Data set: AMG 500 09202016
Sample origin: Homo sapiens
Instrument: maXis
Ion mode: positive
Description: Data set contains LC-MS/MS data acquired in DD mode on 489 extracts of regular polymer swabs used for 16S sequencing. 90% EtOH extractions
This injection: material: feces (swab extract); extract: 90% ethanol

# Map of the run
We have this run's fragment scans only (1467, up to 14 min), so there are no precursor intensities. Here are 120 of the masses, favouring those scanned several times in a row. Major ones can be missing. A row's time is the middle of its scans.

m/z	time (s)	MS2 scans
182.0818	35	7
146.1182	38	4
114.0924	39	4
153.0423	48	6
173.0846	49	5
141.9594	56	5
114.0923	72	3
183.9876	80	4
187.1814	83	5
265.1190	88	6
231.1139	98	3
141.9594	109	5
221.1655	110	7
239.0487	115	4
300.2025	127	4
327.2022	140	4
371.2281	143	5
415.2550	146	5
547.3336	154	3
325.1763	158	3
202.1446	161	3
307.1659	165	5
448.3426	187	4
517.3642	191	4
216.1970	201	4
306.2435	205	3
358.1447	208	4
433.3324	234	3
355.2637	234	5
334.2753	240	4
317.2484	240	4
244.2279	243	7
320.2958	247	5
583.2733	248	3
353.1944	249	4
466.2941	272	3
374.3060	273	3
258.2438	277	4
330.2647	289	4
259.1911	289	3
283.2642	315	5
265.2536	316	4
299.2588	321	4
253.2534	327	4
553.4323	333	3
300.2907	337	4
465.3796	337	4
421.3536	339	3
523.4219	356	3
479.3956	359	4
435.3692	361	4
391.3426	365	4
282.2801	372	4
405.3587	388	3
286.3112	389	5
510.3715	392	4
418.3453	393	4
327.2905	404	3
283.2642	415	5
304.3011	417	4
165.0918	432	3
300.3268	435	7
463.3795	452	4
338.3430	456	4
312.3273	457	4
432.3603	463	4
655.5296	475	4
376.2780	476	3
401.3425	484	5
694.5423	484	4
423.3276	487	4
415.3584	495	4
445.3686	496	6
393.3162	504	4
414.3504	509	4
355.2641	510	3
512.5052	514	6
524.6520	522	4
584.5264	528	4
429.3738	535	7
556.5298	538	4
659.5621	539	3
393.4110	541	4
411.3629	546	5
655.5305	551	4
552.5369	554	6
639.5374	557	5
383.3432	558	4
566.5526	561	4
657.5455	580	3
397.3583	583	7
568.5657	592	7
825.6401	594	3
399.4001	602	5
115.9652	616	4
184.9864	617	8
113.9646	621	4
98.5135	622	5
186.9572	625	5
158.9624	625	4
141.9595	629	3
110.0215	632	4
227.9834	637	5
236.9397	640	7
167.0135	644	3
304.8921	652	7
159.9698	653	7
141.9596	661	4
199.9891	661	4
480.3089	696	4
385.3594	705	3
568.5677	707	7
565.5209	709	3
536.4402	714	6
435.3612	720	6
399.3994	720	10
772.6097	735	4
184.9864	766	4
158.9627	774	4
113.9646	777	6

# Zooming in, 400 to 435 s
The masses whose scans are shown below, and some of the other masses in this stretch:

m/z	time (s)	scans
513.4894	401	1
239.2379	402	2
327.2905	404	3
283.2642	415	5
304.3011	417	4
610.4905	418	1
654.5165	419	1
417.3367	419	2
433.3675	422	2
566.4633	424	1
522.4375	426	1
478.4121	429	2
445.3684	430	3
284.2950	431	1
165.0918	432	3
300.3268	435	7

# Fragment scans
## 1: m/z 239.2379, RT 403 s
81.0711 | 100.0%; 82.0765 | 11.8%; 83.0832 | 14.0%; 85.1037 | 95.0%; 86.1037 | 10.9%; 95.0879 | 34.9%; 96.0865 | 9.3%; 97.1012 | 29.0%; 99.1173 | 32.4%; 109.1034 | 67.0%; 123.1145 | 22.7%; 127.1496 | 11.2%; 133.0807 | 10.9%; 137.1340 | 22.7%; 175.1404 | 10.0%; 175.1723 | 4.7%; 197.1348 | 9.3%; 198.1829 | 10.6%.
Composition C16H31O+; not identified further. This scan alone may not settle the call. Much of the strong signal is not assigned to this ion.

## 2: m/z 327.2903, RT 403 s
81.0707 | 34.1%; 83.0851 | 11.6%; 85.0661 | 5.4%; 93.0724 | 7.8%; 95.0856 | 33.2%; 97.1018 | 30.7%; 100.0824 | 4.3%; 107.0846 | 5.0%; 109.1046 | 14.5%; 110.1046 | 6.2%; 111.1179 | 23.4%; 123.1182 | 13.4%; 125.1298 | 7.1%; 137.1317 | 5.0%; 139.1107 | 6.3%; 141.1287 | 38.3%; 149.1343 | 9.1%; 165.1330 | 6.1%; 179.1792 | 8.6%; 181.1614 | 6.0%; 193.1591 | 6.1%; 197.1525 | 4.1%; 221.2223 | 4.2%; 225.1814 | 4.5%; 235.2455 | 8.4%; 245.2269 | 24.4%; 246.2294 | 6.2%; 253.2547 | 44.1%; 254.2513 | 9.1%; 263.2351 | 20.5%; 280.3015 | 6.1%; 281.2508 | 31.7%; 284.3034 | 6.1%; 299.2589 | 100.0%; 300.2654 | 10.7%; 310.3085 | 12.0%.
Ion C20H39O3+, likely [M+H]+ of C20H38O3; structure open. (p = 0.96).
Possible structures for C20H38O3 [M+H]+ (probability):
ethyl 10-oxooctadecanoate, CCCCCCCCC(=O)CCCCCCCCC(=O)OCC: 25%
something else: 75%
Assigned peaks:
m/z 299.2589 C18H35O3+ (loss of C2H4)
m/z 281.2508 C18H33O2+ (loss of C2H6O)
m/z 253.2547 C17H33O+ (loss of C3H6O2)
m/z 245.2269 C18H29+
m/z 149.1343 C11H17+
m/z 141.1287 C9H17O+
m/z 123.1182 C9H15+
m/z 111.1179 C8H15+
m/z 97.1018 C7H13+
m/z 95.0856 C7H11+
m/z 85.0661 C5H9O+
m/z 83.0851 C6H11+
m/z 81.0707 C6H9+

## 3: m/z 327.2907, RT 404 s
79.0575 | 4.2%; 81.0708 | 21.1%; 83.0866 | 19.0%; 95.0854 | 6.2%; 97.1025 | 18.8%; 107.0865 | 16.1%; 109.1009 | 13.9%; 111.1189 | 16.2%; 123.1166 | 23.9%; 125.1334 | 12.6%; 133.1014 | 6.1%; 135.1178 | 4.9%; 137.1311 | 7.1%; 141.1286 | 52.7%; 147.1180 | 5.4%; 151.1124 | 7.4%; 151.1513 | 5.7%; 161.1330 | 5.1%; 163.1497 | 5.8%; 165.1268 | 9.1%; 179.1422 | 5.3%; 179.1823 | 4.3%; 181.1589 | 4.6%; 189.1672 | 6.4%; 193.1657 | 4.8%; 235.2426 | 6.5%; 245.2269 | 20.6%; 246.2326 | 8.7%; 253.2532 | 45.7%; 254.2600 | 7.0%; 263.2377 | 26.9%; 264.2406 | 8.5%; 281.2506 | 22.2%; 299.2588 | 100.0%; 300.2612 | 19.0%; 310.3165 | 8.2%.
Ion C20H39O3+, likely [M+H]+ of C20H38O3; structure open. (p = 0.98).
Possible structures for C20H38O3 [M+H]+ (probability):
ethyl 10-oxooctadecanoate, CCCCCCCCC(=O)CCCCCCCCC(=O)OCC: 25%
something else: 75%
Assigned peaks:
m/z 299.2588 C18H35O3+ (loss of C2H4)
m/z 281.2506 C18H33O2+ (loss of C2H6O)
m/z 263.2377 C18H31O+
m/z 253.2532 C17H33O+ (loss of C3H6O2)
m/z 245.2269 C18H29+
m/z 235.2426 C17H31+ (loss of C3H8O3)
m/z 181.1589 C12H21O+
m/z 163.1497 C12H19+
m/z 161.1330 C12H17+
m/z 151.1124 C10H15O+
m/z 147.1180 C11H15+
m/z 141.1286 C9H17O+
m/z 135.1178 C10H15+
m/z 133.1014 C10H13+
m/z 125.1334 C9H17+
m/z 123.1166 C9H15+
m/z 109.1009 C8H13+
m/z 107.0865 C8H11+
m/z 97.1025 C7H13+
m/z 95.0854 C7H11+
m/z 83.0866 C6H11+
m/z 81.0708 C6H9+

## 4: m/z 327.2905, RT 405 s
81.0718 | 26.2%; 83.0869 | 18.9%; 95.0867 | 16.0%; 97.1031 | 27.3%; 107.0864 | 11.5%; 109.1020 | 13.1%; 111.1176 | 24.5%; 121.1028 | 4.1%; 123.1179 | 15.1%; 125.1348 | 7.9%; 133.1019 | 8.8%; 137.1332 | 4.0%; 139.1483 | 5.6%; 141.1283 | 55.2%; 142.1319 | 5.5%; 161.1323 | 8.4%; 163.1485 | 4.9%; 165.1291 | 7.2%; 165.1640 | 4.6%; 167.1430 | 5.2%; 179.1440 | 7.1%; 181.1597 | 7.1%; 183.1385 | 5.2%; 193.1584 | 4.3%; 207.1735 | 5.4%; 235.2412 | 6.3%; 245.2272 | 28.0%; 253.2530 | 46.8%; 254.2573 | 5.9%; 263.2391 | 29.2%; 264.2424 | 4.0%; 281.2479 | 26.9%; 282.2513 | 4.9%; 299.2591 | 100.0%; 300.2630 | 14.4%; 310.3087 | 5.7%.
Ion C20H39O3+, likely [M+H]+ of C20H38O3; structure open. (p = 0.98).
Possible structures for C20H38O3 [M+H]+ (probability):
ethyl 10-oxooctadecanoate, CCCCCCCCC(=O)CCCCCCCCC(=O)OCC: 25%
something else: 75%
Assigned peaks:
m/z 299.2591 C18H35O3+ (loss of C2H4)
m/z 281.2479 C18H33O2+ (loss of C2H6O)
m/z 263.2391 C18H31O+
m/z 253.2530 C17H33O+ (loss of C3H6O2)
m/z 245.2272 C18H29+
m/z 183.1385 C11H19O2+
m/z 181.1597 C12H21O+
m/z 179.1440 C12H19O+
m/z 165.1640 C12H21+
m/z 165.1291 C11H17O+
m/z 163.1485 C12H19+
m/z 141.1283 C9H17O+
m/z 139.1483 C10H19+
m/z 137.1332 C10H17+
m/z 133.1019 C10H13+
m/z 123.1179 C9H15+
m/z 121.1028 C9H13+
m/z 111.1176 C8H15+
m/z 109.1020 C8H13+
m/z 107.0864 C8H11+
m/z 95.0867 C7H11+
m/z 83.0869 C6H11+

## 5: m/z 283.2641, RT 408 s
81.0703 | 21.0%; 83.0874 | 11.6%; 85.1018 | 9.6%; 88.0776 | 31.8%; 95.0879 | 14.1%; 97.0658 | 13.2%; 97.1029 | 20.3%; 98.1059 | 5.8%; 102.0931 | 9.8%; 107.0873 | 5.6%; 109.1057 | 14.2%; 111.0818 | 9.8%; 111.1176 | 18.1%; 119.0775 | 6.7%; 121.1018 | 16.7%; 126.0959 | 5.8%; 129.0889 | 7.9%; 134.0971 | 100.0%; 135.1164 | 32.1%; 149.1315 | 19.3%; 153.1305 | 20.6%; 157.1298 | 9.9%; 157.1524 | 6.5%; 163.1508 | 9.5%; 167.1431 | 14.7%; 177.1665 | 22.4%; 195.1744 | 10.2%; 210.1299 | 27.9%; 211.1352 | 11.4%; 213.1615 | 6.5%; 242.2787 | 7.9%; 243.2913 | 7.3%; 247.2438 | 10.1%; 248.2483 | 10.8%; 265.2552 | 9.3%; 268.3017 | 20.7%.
Composition C18H35O2+; not identified further.

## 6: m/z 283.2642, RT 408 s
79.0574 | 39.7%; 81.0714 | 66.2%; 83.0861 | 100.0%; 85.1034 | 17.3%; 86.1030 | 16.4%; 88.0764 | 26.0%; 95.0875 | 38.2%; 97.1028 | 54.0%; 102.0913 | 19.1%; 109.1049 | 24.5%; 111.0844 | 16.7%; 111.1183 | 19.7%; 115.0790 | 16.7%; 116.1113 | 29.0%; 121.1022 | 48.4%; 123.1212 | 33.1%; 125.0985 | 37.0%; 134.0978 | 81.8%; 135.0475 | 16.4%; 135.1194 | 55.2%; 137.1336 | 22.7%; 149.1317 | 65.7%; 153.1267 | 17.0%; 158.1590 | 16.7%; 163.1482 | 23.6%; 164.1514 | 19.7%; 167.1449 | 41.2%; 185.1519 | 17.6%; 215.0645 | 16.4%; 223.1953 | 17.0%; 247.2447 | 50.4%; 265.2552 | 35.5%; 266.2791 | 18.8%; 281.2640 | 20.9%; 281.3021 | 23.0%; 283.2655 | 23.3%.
Composition C18H35O2+; not identified further.

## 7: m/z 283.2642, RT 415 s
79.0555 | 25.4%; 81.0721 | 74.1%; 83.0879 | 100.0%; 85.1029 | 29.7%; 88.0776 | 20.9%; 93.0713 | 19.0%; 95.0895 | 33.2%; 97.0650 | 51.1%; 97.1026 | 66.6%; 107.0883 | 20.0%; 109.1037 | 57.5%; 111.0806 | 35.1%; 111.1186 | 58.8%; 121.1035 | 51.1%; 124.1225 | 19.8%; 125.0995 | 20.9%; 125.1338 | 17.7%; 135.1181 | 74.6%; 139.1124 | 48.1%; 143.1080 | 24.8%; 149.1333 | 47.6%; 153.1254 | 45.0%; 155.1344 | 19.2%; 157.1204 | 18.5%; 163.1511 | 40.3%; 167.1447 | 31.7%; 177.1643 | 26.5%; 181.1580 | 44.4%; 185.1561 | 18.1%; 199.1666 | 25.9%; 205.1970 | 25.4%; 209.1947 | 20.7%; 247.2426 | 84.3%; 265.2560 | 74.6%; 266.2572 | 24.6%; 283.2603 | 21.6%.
Composition C18H35O2+; not identified further. This scan alone may not settle the call. Much of the strong signal is not assigned to this ion.

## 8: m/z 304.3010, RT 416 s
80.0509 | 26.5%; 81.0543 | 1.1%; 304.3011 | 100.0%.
Composition C21H38N+; not identified further. (p = 0.98). Class: Pyridines and derivatives. This scan alone may not settle the call.
Assigned peaks:
m/z 304.3011 C21H38N+ precursor
m/z 80.0509 C5H6N+

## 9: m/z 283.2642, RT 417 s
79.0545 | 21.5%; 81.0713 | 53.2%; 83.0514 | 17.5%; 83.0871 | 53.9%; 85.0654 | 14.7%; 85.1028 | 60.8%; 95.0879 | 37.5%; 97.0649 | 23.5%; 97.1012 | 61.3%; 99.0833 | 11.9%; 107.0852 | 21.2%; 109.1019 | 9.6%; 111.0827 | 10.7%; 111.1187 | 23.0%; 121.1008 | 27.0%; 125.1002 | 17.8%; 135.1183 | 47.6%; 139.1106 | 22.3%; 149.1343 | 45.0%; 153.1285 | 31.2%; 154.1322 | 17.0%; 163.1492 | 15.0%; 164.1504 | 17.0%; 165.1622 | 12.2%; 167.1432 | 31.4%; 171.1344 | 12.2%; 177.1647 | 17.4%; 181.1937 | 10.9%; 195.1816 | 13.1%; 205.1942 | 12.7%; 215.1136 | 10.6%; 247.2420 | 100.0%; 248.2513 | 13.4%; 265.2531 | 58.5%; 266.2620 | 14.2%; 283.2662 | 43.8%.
Composition C18H35O2+; not identified further.

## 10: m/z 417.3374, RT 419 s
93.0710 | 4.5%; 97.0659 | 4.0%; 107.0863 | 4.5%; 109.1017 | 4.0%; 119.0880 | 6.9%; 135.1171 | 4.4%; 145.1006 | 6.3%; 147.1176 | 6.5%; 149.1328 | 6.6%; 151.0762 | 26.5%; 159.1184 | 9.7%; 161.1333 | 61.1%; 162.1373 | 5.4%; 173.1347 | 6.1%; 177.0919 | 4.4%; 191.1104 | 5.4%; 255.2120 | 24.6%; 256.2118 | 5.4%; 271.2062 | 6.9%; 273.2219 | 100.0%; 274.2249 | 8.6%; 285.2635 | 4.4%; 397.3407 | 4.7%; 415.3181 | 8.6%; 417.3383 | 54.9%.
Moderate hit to Tigogenin, C12(C)CCC3C(CCC4CC(O)CCC43C)C1CC1OC3(CCC(C)CO3)C(C)C12; C27H44O3 as [M+H]+. The formula is firmer than the structure. (Lipids and lipid-like molecules / Prenol lipids).
Assigned peaks:
m/z 417.3383 C27H45O3+ precursor
m/z 273.2219 C19H29O+
m/z 255.2120 C19H27+
m/z 161.1333 C12H17+
m/z 159.1184 C12H15+
m/z 149.1328 C11H17+
m/z 147.1176 C11H15+
m/z 135.1171 C10H15+
m/z 109.1017 C8H13+
m/z 107.0863 C8H11+
m/z 93.0710 C7H9+

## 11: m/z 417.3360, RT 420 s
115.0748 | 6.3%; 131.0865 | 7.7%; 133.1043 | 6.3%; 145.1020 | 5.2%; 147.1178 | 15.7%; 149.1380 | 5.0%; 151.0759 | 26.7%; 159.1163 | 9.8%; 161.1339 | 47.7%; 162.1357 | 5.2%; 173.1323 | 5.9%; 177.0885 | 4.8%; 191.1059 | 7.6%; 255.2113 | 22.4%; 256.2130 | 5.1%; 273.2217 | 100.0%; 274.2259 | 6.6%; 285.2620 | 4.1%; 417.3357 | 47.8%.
[M+H]+ of C27H44O3; probably Tigogenin, CC1CCC2(OC1)OC1CC3C4CCC5CC(O)CCC5(C)C4CCC3(C)C1C2C or a near isomer. (p = 0.73).
Possible structures for C27H44O3 [M+H]+ (probability):
Tigogenin, CC1CCC2(OC1)OC1CC3C4CCC5CC(O)CCC5(C)C4CCC3(C)C1C2C: 37%
CC1CCC2(OC1)OC1CC3C4CCC5CCC(O)CC5(C)C4CCC3(C)C1C2C: 21%
CC1CCC2(OC1)OC1CC3C4CCC5CCCCC5(C)C4CC(O)C3(C)C1C2C: 7%
CC1=C(CCC(C)CO)OC2CC3C4CCC5CC(O)CCC5(C)C4CCC3(C)C12: 6%
something else: 29%
Assigned peaks:
m/z 417.3357 C27H45O3+ precursor
m/z 273.2217 C19H29O+
m/z 255.2113 C19H27+
m/z 161.1339 C12H17+
m/z 151.0759 C9H11O2+
m/z 147.1178 C11H15+
m/z 145.1020 C11H13+
m/z 131.0865 C10H11+

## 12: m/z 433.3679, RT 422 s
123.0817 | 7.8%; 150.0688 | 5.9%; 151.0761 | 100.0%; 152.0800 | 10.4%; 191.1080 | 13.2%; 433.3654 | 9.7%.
Ion C28H49O3+, likely [M+H]+ of C28H48O3; structure open. (p = 0.96). Class: Prenol lipids.
Assigned peaks:
m/z 433.3654 C28H49O3+ precursor
m/z 191.1080 C12H15O2+
m/z 151.0761 C9H11O2+
m/z 123.0817 C8H11O+

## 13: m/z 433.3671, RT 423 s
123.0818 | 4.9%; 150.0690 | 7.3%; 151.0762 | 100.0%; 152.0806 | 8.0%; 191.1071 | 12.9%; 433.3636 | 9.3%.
Ion C28H49O3+, likely [M+H]+ of C28H48O3; structure open. (p = 0.96).
Assigned peaks:
m/z 191.1071 C12H15O2+
m/z 151.0762 C9H11O2+
m/z 123.0818 C8H11O+

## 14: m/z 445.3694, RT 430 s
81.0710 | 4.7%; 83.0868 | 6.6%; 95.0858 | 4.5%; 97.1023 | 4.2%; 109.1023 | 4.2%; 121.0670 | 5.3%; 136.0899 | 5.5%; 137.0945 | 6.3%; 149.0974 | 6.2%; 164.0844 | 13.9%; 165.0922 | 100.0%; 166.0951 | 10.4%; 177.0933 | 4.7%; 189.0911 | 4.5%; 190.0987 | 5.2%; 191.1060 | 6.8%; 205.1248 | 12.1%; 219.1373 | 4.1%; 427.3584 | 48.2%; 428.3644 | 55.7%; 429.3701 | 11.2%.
Ion C29H49O3+, likely [M+H]+ of C29H48O3; structure open. (p = 0.85). Class: Prenol lipids.
Possible structures for C29H48O3 [M+H]+ (probability):
Cc1c(C)c2c(c(C)c1O)CC(=O)C(C)(CCCC(C)CCCC(C)CCCC(C)C)O2: 17%
Cc1c(C)c2c(c(C)c1O)CCC(C)(CCCC(C)CCCC(C)CCCC1(C)CO1)O2 (in silico): 6%
something else: 77%
Assigned peaks:
m/z 427.3584 C29H47O2+ (loss of H2O)
m/z 189.0911 C12H13O2+
m/z 165.0922 C10H13O2+
m/z 164.0844 C10H12O2+•
m/z 149.0974 C10H13O+
m/z 109.1023 C8H13+
m/z 97.1023 C7H13+
m/z 95.0858 C7H11+
m/z 83.0868 C6H11+
m/z 81.0710 C6H9+

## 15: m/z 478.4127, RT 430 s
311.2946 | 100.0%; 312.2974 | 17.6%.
Composition C26H56NO6+; not identified further. Much of the strong signal is not assigned to this ion.

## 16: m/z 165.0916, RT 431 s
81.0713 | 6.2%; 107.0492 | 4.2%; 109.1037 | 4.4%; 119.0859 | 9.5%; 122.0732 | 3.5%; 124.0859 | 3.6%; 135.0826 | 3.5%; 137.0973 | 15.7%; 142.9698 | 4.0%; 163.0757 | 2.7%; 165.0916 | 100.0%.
Ion C10H13O2+, likely [M+H]+ of C10H12O2; structure open. (p = 0.89).
Assigned peaks:
m/z 165.0916 C10H13O2+ precursor
m/z 137.0973 C9H13O+ (loss of CO)
m/z 122.0732 C8H10O+•
m/z 119.0859 C9H11+ (loss of CH2O2)
m/z 107.0492 C7H7O+ (loss of C3H6O)
m/z 81.0713 C6H9+ (loss of C4H4O2)

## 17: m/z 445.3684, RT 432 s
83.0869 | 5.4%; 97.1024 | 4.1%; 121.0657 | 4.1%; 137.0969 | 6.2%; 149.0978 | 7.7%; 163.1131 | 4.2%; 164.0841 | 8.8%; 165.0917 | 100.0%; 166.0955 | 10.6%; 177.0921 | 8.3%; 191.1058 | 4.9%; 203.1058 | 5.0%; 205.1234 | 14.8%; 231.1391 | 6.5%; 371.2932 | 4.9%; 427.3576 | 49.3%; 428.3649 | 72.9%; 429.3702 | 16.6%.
Ion C29H49O3+, likely [M+H]+ of C29H48O3; structure open. (p = 0.85). Class: Prenol lipids.
Possible structures for C29H48O3 [M+H]+ (probability):
Cc1c(C)c2c(c(C)c1O)CC(=O)C(C)(CCCC(C)CCCC(C)CCCC(C)C)O2: 4%
Cc1c(C)c2c(c(C)c1O)CCC(C)(CCCC(C)CCCC(C)CCCC(C)C=O)O2 (in silico): 3%
Cc1c(C)c2c(c(C)c1O)CCC(C)(CCCC(C)CCCC(C)CCCC1(C)CO1)O2 (in silico): 3%
something else: 90%
Assigned peaks:
m/z 427.3576 C29H47O2+ (loss of H2O)
m/z 231.1391 C15H19O2+
m/z 205.1234 C13H17O2+
m/z 177.0921 C11H13O2+
m/z 165.0917 C10H13O2+
m/z 163.1131 C11H15O+
m/z 149.0978 C10H13O+
m/z 137.0969 C9H13O+
m/z 121.0657 C8H9O+
m/z 97.1024 C7H13+
m/z 83.0869 C6H11+

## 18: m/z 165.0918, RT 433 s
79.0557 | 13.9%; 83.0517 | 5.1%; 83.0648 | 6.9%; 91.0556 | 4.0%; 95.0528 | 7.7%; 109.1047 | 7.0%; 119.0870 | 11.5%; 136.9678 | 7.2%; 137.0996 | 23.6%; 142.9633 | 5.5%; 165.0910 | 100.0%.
Ion C10H13O2+, likely [M+H]+ of C10H12O2; structure open.

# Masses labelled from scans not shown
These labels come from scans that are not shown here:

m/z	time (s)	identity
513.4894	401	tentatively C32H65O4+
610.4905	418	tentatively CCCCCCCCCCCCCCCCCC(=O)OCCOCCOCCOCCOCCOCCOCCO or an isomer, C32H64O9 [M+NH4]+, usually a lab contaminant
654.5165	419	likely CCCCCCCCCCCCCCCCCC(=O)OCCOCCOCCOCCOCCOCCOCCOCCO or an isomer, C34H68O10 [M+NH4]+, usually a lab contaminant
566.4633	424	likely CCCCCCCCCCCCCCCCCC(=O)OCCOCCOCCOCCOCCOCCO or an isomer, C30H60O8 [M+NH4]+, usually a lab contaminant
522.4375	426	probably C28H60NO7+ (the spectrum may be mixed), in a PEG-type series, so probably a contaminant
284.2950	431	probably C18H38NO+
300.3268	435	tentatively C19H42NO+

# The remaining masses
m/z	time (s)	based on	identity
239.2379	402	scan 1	probably C16H31O+ (the spectrum may be mixed)
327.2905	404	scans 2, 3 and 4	probably C20H38O3 [M+H]+
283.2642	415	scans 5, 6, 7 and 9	probably C18H35O2+
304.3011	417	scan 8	probably C21H38N+
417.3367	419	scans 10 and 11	likely Tigogenin or an isomer, C27H44O3 [M+H]+
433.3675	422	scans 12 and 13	probably C28H48O3 [M+H]+
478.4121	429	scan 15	probably C26H56NO6+ (the spectrum may be mixed), in a PEG-type series, so probably a contaminant
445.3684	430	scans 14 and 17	probably C29H48O3 [M+H]+
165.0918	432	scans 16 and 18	probably C10H12O2 [M+H]+